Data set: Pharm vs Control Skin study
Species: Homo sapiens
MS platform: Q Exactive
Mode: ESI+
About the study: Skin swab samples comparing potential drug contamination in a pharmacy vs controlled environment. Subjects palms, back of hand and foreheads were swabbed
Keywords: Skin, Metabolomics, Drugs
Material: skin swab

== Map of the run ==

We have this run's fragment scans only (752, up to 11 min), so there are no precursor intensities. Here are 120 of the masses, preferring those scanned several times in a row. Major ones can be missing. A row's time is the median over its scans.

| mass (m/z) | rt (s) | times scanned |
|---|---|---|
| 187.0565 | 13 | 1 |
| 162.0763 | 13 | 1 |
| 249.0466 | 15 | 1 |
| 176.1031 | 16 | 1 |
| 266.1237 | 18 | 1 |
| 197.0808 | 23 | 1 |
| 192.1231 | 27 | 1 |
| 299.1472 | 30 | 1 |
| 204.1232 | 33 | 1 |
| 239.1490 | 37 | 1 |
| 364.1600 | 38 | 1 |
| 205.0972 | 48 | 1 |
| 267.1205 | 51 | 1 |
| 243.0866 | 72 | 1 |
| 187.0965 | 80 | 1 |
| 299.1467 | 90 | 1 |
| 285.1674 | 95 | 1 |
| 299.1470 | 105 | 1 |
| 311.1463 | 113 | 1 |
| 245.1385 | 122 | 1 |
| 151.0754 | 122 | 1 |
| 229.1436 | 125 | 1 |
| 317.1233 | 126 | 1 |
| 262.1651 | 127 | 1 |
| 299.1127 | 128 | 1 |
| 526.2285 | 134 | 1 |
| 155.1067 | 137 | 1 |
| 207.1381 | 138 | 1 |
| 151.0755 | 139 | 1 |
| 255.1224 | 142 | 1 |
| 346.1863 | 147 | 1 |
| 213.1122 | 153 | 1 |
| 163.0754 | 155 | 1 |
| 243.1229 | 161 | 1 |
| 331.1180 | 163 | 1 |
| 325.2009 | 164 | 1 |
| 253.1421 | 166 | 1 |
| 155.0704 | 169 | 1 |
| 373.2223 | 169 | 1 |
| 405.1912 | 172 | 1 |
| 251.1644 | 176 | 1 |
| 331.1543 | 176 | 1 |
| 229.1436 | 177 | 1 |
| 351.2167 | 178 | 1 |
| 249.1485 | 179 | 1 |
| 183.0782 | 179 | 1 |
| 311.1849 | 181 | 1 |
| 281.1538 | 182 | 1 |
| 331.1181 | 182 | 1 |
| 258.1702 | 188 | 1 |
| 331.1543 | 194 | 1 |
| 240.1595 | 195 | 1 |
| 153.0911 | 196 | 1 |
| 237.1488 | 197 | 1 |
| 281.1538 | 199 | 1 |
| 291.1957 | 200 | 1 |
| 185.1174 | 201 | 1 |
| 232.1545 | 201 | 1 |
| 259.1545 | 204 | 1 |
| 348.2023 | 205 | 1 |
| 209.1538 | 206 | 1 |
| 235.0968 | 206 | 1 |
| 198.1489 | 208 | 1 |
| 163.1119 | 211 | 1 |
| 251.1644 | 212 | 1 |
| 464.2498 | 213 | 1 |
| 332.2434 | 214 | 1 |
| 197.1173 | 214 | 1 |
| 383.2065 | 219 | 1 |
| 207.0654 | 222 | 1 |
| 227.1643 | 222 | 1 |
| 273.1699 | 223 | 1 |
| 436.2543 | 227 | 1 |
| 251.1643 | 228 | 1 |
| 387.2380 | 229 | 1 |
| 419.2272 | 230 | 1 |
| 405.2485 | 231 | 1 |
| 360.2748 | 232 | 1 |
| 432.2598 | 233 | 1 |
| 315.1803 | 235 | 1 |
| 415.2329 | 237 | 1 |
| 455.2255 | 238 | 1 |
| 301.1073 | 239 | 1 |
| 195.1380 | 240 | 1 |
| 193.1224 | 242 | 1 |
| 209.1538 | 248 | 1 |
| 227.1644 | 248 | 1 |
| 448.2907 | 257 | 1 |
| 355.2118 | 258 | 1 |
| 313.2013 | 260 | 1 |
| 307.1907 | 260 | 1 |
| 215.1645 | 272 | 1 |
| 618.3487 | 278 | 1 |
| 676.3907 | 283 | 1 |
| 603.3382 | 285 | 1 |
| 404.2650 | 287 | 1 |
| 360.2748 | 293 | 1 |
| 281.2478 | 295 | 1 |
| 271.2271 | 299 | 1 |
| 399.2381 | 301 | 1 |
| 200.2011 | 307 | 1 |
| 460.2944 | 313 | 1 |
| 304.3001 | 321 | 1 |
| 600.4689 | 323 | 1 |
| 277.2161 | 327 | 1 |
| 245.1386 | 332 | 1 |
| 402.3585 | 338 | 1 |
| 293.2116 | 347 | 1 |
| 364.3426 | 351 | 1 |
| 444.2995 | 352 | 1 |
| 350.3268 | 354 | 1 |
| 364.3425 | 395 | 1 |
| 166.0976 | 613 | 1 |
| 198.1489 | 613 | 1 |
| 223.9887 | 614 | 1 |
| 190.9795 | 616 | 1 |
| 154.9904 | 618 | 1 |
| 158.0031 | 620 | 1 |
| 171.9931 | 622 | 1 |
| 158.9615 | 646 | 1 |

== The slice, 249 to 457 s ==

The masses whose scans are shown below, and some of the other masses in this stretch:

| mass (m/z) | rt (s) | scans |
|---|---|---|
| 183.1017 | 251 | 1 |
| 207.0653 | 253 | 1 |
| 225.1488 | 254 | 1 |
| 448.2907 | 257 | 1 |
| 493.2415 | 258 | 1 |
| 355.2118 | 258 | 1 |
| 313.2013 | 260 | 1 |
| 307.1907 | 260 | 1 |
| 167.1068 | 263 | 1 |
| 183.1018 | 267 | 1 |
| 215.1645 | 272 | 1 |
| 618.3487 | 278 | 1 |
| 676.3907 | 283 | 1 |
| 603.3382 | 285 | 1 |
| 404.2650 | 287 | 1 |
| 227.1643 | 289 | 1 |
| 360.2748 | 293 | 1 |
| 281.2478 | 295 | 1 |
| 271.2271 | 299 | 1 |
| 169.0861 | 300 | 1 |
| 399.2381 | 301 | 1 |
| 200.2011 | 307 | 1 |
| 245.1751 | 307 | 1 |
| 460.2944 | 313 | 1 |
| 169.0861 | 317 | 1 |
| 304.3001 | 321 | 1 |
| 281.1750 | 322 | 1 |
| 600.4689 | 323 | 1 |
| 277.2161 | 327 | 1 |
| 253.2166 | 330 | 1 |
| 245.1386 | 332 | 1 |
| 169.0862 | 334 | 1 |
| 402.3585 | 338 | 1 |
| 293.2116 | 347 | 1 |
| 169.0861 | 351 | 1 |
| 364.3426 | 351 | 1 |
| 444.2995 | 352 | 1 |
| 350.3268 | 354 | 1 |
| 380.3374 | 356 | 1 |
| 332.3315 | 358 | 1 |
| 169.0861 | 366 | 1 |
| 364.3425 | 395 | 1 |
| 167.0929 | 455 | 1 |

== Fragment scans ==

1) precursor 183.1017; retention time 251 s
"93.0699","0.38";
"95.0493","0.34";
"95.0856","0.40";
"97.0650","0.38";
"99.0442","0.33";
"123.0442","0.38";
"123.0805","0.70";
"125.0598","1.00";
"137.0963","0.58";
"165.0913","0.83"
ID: Composition C10H15O3+; not identified further.
Peak assignments: 93.0699 C7H9+ (C3H6O3 lost); 95.0493 C6H7O+ (C4H8O2 lost); 95.0856 C7H11+ (C3H4O3 lost); 97.0650 C6H9O+ (C4H6O2 lost); 99.0442 C5H7O2+ (C5H8O lost); 123.0442 C7H7O2+ (C3H8O lost); 125.0598 C7H9O2+ (C3H6O lost); 137.0963 C9H13O+ (CH2O2 lost); 165.0913 C10H13O2+ (H2O lost)

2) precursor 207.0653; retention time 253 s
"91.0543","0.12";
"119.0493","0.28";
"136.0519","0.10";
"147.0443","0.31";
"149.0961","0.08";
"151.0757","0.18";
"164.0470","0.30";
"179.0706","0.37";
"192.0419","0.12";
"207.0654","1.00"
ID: C11H11O4+; most likely C11H10O4 as [M+H]+. No structure assigned.
Peak assignments: 91.0543 C7H7+ (C4H4O4 lost); 119.0493 C8H7O+ (C3H4O3 lost); 136.0519 C8H8O2+•; 147.0443 C9H7O2+ (C2H4O2 lost); 151.0757 C9H11O2+ (C2O2 lost); 164.0470 C9H8O3+•; 179.0706 C10H11O3+ (CO lost); 192.0419 C10H8O4+•; 207.0654 precursor

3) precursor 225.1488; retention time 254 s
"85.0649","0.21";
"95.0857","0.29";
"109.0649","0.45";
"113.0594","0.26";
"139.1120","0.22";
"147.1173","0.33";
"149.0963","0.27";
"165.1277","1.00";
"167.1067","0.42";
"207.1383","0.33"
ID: Composition C13H21O3+; not identified further.
Peak assignments: 85.0649 C5H9O+ (C8H12O2 lost); 95.0857 C7H11+ (C6H10O3 lost); 109.0649 C7H9O+ (C6H12O2 lost); 113.0594 C6H9O2+ (C7H12O lost); 139.1120 C9H15O+ (C4H6O2 lost); 147.1173 C11H15+ (C2H6O3 lost); 149.0963 C10H13O+ (C3H8O2 lost); 165.1277 C11H17O+ (C2H4O2 lost); 167.1067 C10H15O2+ (C3H6O lost); 207.1383 C13H19O2+ (H2O lost)

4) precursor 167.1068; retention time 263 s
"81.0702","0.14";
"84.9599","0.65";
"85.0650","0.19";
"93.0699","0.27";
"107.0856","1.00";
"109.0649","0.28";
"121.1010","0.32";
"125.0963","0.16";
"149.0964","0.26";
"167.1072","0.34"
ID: Composition C10H15O2+; not identified further.
Peak assignments: 81.0702 C6H9+ (C4H6O2 lost); 85.0650 C5H9O+ (C5H6O lost); 93.0699 C7H9+ (C3H6O2 lost); 107.0856 C8H11+ (C2H4O2 lost); 109.0649 C7H9O+ (C3H6O lost); 121.1010 C9H13+ (CH2O2 lost); 125.0963 C8H13O+ (C2H2O lost); 149.0964 C10H13O+ (H2O lost); 167.1072 precursor

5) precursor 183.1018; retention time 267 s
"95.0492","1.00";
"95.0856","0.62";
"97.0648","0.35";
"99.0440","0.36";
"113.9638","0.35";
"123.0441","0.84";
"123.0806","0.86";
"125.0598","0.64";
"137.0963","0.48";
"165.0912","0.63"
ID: Composition C10H15O3+; not identified further.
Peak assignments: 95.0492 C6H7O+ (C4H8O2 lost); 95.0856 C7H11+ (C3H4O3 lost); 97.0648 C6H9O+ (C4H6O2 lost); 99.0440 C5H7O2+ (C5H8O lost); 123.0441 C7H7O2+ (C3H8O lost); 125.0598 C7H9O2+ (C3H6O lost); 137.0963 C9H13O+ (CH2O2 lost); 165.0912 C10H13O2+ (H2O lost)

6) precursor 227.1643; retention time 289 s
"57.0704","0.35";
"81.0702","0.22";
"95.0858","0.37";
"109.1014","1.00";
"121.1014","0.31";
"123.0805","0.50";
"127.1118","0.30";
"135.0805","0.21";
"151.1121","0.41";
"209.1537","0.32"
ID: C13H23O3+; most likely C13H22O3 as [M+H]+. No structure assigned.
Peak assignments: 57.0704 C4H9+ (C9H14O3 lost); 81.0702 C6H9+ (C7H14O3 lost); 95.0858 C7H11+ (C6H12O3 lost); 109.1014 C8H13+ (C5H10O3 lost); 121.1014 C9H13+ (C4H10O3 lost); 127.1118 C8H15O+ (C5H8O2 lost); 151.1121 C10H15O+ (C3H8O2 lost); 209.1537 C13H21O2+ (H2O lost)

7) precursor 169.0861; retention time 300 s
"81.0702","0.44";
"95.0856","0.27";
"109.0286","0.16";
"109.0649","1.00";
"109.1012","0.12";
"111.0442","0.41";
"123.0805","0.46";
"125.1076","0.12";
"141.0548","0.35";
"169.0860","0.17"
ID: C9H13O3+; most likely C9H12O3 as [M+H]+. No structure assigned.
Candidates for C9H12O3 [M+H]+, with the chance of each: 3-methyl-2-(3-oxobutyl)-2H-furan-5-one, CC(=O)CCC1OC(=O)C=C1C 0.24; CC(=O)CCC1=C(C)COC1=O (in silico) 0.08; 3,5-dimethyl-5-(2-oxopropyl)furan-2-one, CC(=O)CC1(C)C=C(C)C(=O)O1 0.05; 2-(3-oxobutyl)cyclopentane-1,3-dione, CC(=O)CCC1C(=O)CCC1=O 0.03; none of these 0.60
Peak assignments: 81.0702 C6H9+ (C3H4O3 lost); 95.0856 C7H11+ (C2H2O3 lost); 109.0286 C6H5O2+ (C3H8O lost); 109.0649 C7H9O+ (C2H4O2 lost); 111.0442 C6H7O2+ (C3H6O lost); 141.0548 C7H9O3+ (C2H4 lost); 169.0860 precursor

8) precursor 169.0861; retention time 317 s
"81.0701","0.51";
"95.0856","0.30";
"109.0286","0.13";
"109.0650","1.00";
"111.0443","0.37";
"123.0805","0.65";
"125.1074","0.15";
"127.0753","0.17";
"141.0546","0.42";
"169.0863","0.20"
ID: C9H13O3+; most likely C9H12O3 as [M+H]+. No structure assigned.
Candidates for C9H12O3 [M+H]+, with the chance of each: 3-methyl-2-(3-oxobutyl)-2H-furan-5-one, CC(=O)CCC1OC(=O)C=C1C 0.24; CC(=O)CCC1=C(C)COC1=O (in silico) 0.08; 3,5-dimethyl-5-(2-oxopropyl)furan-2-one, CC(=O)CC1(C)C=C(C)C(=O)O1 0.05; 2-(3-oxobutyl)cyclopentane-1,3-dione, CC(=O)CCC1C(=O)CCC1=O 0.03; none of these 0.60
Peak assignments: 81.0701 C6H9+ (C3H4O3 lost); 95.0856 C7H11+ (C2H2O3 lost); 109.0286 C6H5O2+ (C3H8O lost); 109.0650 C7H9O+ (C2H4O2 lost); 111.0443 C6H7O2+ (C3H6O lost); 127.0753 C7H11O2+ (C2H2O lost); 141.0546 C7H9O3+ (C2H4 lost); 169.0863 precursor

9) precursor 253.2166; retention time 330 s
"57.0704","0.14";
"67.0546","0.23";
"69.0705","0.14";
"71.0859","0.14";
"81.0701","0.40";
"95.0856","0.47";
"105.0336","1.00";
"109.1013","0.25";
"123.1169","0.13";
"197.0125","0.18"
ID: Composition C16H29O2+; not identified further.
Peak assignments: 57.0704 C4H9+ (C12H20O2 lost); 67.0546 C5H7+ (C11H22O2 lost); 69.0705 C5H9+ (C11H20O2 lost); 71.0859 C5H11+ (C11H18O2 lost); 81.0701 C6H9+ (C10H20O2 lost); 95.0856 C7H11+ (C9H18O2 lost); 109.1013 C8H13+ (C8H16O2 lost); 123.1169 C9H15+ (C7H14O2 lost)

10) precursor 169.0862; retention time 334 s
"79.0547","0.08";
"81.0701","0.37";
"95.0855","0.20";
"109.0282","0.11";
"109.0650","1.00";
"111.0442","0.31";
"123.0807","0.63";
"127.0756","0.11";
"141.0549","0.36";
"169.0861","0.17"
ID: C9H13O3+; most likely C9H12O3 as [M+H]+. No structure assigned.
Candidates for C9H12O3 [M+H]+, with the chance of each: 3-methyl-2-(3-oxobutyl)-2H-furan-5-one, CC(=O)CCC1OC(=O)C=C1C 0.24; CC(=O)CCC1=C(C)COC1=O (in silico) 0.08; 3,5-dimethyl-5-(2-oxopropyl)furan-2-one, CC(=O)CC1(C)C=C(C)C(=O)O1 0.05; 2-(3-oxobutyl)cyclopentane-1,3-dione, CC(=O)CCC1C(=O)CCC1=O 0.03; none of these 0.60
Peak assignments: 79.0547 C6H7+ (C3H6O3 lost); 81.0701 C6H9+ (C3H4O3 lost); 95.0855 C7H11+ (C2H2O3 lost); 109.0282 C6H5O2+ (C3H8O lost); 109.0650 C7H9O+ (C2H4O2 lost); 111.0442 C6H7O2+ (C3H6O lost); 127.0756 C7H11O2+ (C2H2O lost); 141.0549 C7H9O3+ (C2H4 lost); 169.0861 precursor

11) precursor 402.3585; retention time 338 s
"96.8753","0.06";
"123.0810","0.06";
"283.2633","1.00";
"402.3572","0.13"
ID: Best ion formula, uncertain: C23H48NO4+.
Peak assignments: 283.2633 C18H35O2+ (C5H13NO2 lost); 402.3572 precursor

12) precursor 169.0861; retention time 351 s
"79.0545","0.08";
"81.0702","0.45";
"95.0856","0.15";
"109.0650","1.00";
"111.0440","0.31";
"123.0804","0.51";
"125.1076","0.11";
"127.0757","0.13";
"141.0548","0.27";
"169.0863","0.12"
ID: C9H13O3+; most likely C9H12O3 as [M+H]+. No structure assigned.
Candidates for C9H12O3 [M+H]+, with the chance of each: 3-methyl-2-(3-oxobutyl)-2H-furan-5-one, CC(=O)CCC1OC(=O)C=C1C 0.24; CC(=O)CCC1=C(C)COC1=O (in silico) 0.08; 3,5-dimethyl-5-(2-oxopropyl)furan-2-one, CC(=O)CC1(C)C=C(C)C(=O)O1 0.05; 2-(3-oxobutyl)cyclopentane-1,3-dione, CC(=O)CCC1C(=O)CCC1=O 0.03; none of these 0.60
Peak assignments: 79.0545 C6H7+ (C3H6O3 lost); 81.0702 C6H9+ (C3H4O3 lost); 95.0856 C7H11+ (C2H2O3 lost); 109.0650 C7H9O+ (C2H4O2 lost); 111.0440 C6H7O2+ (C3H6O lost); 127.0757 C7H11O2+ (C2H2O lost); 141.0548 C7H9O3+ (C2H4 lost); 169.0863 precursor

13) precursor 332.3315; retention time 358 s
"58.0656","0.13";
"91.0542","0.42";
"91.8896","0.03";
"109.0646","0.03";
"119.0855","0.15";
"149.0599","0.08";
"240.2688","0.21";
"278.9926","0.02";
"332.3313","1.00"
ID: Composition C23H42N+; not identified further. Likely class: Benzene and substituted derivatives.
Peak assignments: 58.0656 C3H8N+; 91.0542 C7H7+; 119.0855 C9H11+; 240.2688 C16H34N+ (C7H8 lost); 332.3313 precursor

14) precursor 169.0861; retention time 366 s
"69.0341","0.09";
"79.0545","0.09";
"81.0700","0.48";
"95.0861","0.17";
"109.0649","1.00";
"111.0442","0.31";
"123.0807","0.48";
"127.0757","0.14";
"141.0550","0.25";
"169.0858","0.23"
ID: C9H13O3+; most likely C9H12O3 as [M+H]+. No structure assigned.
Candidates for C9H12O3 [M+H]+, with the chance of each: 3-methyl-2-(3-oxobutyl)-2H-furan-5-one, CC(=O)CCC1OC(=O)C=C1C 0.24; CC(=O)CCC1=C(C)COC1=O (in silico) 0.08; 3,5-dimethyl-5-(2-oxopropyl)furan-2-one, CC(=O)CC1(C)C=C(C)C(=O)O1 0.05; 2-(3-oxobutyl)cyclopentane-1,3-dione, CC(=O)CCC1C(=O)CCC1=O 0.03; none of these 0.60
Peak assignments: 69.0341 C4H5O+ (C5H8O2 lost); 79.0545 C6H7+ (C3H6O3 lost); 81.0700 C6H9+ (C3H4O3 lost); 95.0861 C7H11+ (C2H2O3 lost); 109.0649 C7H9O+ (C2H4O2 lost); 111.0442 C6H7O2+ (C3H6O lost); 127.0757 C7H11O2+ (C2H2O lost); 141.0550 C7H9O3+ (C2H4 lost); 169.0858 precursor

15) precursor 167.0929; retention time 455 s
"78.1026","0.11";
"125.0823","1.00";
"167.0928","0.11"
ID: C7H11N4O+; most likely C7H10N4O as [M+H]+. No structure assigned.
Candidates for C7H10N4O [M+H]+, with the chance of each: CC(=O)Nc1ncc(C)c(N)n1 (in silico) 0.12; CC(=O)Nc1nnc(C)c(C)n1 (in silico) 0.05; none of these 0.83
Peak assignments: 125.0823 C5H9N4+ (C2H2O lost); 167.0928 precursor

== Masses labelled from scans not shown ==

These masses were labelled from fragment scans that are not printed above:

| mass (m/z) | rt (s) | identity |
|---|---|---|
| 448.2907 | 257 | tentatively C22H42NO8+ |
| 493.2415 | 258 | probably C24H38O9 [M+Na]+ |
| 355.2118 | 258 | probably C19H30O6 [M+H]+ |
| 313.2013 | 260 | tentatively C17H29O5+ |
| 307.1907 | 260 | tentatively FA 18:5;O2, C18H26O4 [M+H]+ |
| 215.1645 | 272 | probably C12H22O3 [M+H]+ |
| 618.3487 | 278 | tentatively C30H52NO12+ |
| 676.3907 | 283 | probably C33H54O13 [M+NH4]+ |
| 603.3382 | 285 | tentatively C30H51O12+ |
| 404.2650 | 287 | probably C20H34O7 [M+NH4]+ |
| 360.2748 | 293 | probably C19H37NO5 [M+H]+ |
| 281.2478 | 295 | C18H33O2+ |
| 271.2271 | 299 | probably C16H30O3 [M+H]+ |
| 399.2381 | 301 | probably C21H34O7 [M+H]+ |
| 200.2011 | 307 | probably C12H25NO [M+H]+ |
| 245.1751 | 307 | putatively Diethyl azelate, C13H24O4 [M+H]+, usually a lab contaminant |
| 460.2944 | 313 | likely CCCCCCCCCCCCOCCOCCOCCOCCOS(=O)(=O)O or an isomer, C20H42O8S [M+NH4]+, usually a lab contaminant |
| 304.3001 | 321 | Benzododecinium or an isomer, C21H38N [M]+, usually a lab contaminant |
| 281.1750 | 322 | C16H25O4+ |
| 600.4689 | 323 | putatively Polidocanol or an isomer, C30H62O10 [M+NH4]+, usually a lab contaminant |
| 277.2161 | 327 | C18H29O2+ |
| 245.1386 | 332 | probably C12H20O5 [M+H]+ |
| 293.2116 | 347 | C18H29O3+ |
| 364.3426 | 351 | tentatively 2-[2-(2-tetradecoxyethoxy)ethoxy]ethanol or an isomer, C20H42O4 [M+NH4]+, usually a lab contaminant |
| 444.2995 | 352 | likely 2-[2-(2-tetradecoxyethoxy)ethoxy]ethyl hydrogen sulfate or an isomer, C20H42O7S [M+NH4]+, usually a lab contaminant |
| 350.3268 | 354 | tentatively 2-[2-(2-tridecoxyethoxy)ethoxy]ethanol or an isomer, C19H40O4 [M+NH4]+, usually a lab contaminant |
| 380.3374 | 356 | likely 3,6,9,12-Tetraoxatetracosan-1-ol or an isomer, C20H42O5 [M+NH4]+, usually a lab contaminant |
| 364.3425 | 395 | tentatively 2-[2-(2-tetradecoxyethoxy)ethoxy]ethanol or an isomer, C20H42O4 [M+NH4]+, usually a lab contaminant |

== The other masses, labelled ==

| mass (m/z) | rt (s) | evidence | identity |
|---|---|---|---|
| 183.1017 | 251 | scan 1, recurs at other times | C10H15O3+ (perhaps background, or a peak's tail) |
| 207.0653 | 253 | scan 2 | probably C11H10O4 [M+H]+ |
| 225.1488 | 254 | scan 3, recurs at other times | C13H21O3+ (perhaps background, or a peak's tail) |
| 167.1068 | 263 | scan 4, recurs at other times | C10H15O2+ (perhaps background, or a peak's tail) |
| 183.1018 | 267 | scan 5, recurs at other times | C10H15O3+ (perhaps background, or a peak's tail) |
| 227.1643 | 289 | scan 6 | probably C13H22O3 [M+H]+ |
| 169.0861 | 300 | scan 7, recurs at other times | probably C9H12O3 [M+H]+ (perhaps background, or a peak's tail) |
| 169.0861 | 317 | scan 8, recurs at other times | probably C9H12O3 [M+H]+ (perhaps background, or a peak's tail) |
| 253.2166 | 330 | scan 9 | C16H29O2+ |
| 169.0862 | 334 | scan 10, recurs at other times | probably C9H12O3 [M+H]+ (perhaps background, or a peak's tail) |
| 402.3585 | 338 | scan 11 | tentatively C23H48NO4+ |
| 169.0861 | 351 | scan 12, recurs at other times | probably C9H12O3 [M+H]+ (perhaps background, or a peak's tail) |
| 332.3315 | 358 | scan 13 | C23H42N+ |
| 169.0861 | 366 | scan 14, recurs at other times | probably C9H12O3 [M+H]+ (perhaps background, or a peak's tail) |
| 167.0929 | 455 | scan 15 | probably C7H10N4O [M+H]+ |